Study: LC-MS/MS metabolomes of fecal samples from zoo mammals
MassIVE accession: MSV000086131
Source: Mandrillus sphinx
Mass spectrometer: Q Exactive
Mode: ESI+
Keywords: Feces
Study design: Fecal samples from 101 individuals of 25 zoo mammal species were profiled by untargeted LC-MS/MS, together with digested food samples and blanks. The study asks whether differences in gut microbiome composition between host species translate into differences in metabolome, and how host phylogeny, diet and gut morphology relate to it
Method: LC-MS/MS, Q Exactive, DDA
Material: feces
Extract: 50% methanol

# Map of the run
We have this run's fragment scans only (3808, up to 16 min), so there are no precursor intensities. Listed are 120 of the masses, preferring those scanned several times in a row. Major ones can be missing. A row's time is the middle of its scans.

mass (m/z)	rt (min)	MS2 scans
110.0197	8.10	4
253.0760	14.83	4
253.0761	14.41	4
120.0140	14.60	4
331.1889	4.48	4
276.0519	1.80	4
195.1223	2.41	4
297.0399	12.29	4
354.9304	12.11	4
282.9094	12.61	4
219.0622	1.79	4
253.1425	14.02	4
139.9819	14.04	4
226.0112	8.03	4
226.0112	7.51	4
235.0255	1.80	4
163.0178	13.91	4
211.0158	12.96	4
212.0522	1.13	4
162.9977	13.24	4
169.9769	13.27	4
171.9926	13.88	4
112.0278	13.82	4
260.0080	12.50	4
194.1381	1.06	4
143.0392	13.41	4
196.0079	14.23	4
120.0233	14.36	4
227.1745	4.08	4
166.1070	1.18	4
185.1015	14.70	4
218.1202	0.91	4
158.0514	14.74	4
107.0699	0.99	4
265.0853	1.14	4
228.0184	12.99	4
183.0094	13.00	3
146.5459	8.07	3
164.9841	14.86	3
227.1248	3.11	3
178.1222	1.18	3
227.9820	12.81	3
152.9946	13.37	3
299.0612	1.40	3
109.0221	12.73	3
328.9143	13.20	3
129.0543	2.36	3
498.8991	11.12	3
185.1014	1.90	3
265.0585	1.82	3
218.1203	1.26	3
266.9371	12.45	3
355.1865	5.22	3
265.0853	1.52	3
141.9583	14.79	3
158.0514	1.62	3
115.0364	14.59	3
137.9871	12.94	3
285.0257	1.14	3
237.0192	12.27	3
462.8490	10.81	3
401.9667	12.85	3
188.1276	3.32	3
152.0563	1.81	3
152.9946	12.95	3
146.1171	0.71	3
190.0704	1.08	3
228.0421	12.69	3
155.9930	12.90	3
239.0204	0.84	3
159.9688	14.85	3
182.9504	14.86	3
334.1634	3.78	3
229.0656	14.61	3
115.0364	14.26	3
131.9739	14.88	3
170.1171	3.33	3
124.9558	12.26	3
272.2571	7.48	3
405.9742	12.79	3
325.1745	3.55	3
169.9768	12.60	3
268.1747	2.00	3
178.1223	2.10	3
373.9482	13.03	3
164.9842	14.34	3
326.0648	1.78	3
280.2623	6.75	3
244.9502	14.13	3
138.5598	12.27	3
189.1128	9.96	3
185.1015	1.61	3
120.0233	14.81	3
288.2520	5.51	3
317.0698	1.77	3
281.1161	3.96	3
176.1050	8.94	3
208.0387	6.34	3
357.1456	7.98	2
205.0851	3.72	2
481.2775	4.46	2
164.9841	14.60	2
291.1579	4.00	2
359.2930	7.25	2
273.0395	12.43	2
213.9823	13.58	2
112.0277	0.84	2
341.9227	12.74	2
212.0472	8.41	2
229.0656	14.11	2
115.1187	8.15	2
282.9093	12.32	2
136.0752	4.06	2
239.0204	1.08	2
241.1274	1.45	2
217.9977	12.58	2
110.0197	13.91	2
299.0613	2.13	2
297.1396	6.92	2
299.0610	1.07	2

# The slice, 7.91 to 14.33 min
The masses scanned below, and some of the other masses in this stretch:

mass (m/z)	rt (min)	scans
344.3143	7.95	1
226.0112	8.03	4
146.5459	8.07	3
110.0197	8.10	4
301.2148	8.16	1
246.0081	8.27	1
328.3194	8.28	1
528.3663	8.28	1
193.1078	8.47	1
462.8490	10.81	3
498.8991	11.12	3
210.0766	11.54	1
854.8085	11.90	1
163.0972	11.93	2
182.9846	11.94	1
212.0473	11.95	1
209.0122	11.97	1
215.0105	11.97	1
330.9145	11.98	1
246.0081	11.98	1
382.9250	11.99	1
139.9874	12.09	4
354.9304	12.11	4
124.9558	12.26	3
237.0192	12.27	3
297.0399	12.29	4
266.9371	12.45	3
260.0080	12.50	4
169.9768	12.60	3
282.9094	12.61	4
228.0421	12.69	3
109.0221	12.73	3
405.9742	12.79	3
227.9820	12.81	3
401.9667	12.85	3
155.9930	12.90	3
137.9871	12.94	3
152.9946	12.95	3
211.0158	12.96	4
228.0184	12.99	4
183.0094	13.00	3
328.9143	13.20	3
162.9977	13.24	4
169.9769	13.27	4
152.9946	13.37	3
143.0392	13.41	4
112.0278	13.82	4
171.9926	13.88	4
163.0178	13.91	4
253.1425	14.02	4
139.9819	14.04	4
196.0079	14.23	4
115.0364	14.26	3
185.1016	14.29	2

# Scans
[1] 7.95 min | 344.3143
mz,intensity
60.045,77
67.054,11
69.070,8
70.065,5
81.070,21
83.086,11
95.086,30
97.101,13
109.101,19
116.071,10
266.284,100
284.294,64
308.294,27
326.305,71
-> [M+H]+ of Cer 20:0;O2, C20H41NO3. Confidence 0.91.
Peak assignments:
60.045 C2H6NO+
67.054 C5H7+
69.070 C5H9+
70.065 C4H8N+
81.070 C6H9+
83.086 C6H11+
95.086 C7H11+
97.101 C7H13+
109.101 C8H13+
116.071 C5H10NO2+
266.284 C18H36N+ (C2H6O3 lost)
284.294 C18H38NO+ (C2H4O2 lost)
308.294 C20H38NO+ (2 H2O lost)
326.305 C20H40NO2+ (H2O lost)

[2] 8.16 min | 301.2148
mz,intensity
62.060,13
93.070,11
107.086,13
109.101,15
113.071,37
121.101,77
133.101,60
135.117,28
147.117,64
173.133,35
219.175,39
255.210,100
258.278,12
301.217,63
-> The ion is C20H29O2+. Confidence 1.00.
Peak assignments:
93.070 C7H9+
107.086 C8H11+
109.101 C8H13+
121.101 C9H13+
133.101 C10H13+
135.117 C10H15+
147.117 C11H15+
173.133 C13H17+
219.175 C15H23O+ (C5H6O lost)
255.210 C19H27+ (CH2O2 lost)
301.217 C20H29O2+ precursor

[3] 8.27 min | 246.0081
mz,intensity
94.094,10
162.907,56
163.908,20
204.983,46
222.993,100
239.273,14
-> Reads as inorganic or metal-containing ion. Confidence 0.80.

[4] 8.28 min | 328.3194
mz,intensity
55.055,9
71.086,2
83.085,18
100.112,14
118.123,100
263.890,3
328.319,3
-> Likely formula C20H41NO2 ([M+H]+, ion C20H42NO2+). Confidence 0.94.
Peak assignments:
55.055 C4H7+
83.085 C6H11+
100.112 C6H14N+
118.123 C6H16NO+
328.319 C20H42NO2+ precursor

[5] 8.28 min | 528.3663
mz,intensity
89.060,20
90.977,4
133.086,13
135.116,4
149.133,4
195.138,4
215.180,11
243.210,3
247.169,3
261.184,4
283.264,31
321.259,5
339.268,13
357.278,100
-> Tentative composition C32H50NO5+. Confidence 0.80.
Peak assignments:
149.133 C11H17+
195.138 C12H19O2+
215.180 C16H23+
283.264 C18H35O2+
339.268 C24H35O+
357.278 C24H37O2+

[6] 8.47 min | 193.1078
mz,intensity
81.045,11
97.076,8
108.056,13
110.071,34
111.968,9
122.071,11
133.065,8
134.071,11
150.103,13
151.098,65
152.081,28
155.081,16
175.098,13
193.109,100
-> The ion is C9H13N4O+. Confidence 0.92.
Peak assignments:
81.045 C4H5N2+
97.076 C5H9N2+ (C4H4N2O lost)
108.056 C5H6N3+ (C4H7NO lost)
110.071 C5H8N3+ (C4H5NO lost)
122.071 C6H8N3+ (C3H5NO lost)
134.071 C7H8N3+ (C2H5NO lost)
150.103 C8H12N3+ (HNCO lost)
151.098 C7H11N4+ (C2H2O lost)
152.081 C7H10N3O+ (C2H3N lost)
175.098 C9H11N4+ (H2O lost)
193.109 C9H13N4O+ precursor

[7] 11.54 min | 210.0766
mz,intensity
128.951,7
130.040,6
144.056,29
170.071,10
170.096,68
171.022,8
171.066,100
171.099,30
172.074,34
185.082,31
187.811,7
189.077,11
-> Fragments with one fitting formula: 171.066 C9H7N4+, 144.056 C8H6N3+, 130.040 C7H4N3+.

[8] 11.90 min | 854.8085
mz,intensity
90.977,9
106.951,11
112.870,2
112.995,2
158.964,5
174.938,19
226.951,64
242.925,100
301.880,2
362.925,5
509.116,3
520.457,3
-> Likely salt cluster ion: C12H12O24Na12K+. Confidence 0.93.

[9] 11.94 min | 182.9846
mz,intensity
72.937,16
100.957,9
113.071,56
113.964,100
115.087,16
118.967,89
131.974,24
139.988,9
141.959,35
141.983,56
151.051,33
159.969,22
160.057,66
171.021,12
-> Reads as inorganic or metal-containing ion. Confidence 0.80.

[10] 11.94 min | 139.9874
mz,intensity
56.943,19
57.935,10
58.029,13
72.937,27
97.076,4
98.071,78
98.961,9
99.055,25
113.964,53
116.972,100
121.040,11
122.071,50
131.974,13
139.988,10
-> Reads as inorganic or metal-containing ion. This scan alone may not settle the call. Confidence 0.78.

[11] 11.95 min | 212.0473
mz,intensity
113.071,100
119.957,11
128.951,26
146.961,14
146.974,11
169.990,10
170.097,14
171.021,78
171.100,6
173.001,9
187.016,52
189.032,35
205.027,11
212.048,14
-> Likely iron adduct ion: FeC7H14N3O+. Confidence 0.94.

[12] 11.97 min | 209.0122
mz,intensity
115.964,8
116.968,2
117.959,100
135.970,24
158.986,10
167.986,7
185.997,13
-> Reads as inorganic or metal-containing ion. Confidence 0.80.

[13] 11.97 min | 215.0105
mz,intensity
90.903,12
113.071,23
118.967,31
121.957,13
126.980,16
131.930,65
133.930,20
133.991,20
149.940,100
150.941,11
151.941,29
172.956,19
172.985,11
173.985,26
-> Reads as inorganic or metal-containing ion. Confidence 0.80.

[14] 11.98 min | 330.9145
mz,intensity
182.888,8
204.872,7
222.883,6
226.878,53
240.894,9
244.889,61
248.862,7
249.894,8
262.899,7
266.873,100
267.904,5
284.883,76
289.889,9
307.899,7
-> Reads as inorganic or metal-containing ion. Confidence 0.80.

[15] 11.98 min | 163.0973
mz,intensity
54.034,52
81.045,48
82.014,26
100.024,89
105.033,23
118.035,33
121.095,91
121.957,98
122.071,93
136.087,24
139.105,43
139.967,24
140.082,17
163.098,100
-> The ion is C8H11N4+. This scan alone may not settle the call. Much of the strong signal is not assigned to this ion.

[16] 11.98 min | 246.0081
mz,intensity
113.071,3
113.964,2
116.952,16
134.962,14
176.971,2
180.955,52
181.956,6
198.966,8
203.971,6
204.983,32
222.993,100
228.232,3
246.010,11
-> Reads as inorganic or metal-containing ion. Confidence 0.80.

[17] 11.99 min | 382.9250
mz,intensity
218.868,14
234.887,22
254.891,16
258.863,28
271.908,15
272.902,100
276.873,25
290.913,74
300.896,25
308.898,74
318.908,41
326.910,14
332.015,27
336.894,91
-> Reads as inorganic or metal-containing ion. Confidence 0.80.

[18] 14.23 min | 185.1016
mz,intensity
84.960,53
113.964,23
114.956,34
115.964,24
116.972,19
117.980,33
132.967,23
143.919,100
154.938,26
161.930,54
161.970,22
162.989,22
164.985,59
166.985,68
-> Not annotated.

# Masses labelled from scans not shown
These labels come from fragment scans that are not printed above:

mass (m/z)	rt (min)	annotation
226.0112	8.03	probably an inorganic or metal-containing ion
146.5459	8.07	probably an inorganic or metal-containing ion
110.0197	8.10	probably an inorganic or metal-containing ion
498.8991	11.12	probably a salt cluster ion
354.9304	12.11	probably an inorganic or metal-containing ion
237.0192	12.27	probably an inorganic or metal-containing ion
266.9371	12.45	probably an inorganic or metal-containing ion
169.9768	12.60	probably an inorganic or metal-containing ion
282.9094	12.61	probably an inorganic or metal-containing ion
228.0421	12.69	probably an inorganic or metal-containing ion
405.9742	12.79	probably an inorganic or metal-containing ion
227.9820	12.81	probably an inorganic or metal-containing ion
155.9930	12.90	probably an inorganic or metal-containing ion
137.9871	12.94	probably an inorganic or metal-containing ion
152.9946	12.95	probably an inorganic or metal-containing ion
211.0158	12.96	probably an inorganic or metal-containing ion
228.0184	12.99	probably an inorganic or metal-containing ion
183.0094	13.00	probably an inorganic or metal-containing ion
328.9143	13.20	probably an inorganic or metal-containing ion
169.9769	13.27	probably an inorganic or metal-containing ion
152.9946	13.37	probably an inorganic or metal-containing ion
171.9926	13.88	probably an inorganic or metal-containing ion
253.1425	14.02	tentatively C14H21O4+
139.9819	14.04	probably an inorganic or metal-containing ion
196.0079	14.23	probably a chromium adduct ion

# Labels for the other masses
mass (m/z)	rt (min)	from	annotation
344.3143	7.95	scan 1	Cer 20:0;O2, C20H41NO3 [M+H]+
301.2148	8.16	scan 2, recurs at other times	C20H29O2+ (perhaps background, or a peak's tail)
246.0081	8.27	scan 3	probably an inorganic or metal-containing ion
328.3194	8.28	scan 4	probably C20H41NO2 [M+H]+
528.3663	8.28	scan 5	tentatively C32H50NO5+
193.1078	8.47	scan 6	C9H13N4O+
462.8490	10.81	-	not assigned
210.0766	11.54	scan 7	not assigned
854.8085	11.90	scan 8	probably a salt cluster ion
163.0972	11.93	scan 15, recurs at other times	probably C8H11N4+ (the spectrum may be mixed) (perhaps background, or a peak's tail)
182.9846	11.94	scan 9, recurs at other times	probably an inorganic or metal-containing ion (perhaps background, or a peak's tail)
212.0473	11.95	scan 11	probably an iron adduct ion
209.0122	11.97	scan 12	probably an inorganic or metal-containing ion
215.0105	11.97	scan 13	probably an inorganic or metal-containing ion
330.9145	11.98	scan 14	probably an inorganic or metal-containing ion
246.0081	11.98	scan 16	probably an inorganic or metal-containing ion
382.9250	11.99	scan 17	probably an inorganic or metal-containing ion
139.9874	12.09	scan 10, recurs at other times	probably an inorganic or metal-containing ion (perhaps background, or a peak's tail)
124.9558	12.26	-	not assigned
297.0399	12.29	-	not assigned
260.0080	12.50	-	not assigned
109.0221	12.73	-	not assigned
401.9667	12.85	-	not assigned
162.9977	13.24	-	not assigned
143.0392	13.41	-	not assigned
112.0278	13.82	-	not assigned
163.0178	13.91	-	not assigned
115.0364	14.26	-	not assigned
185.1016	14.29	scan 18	not assigned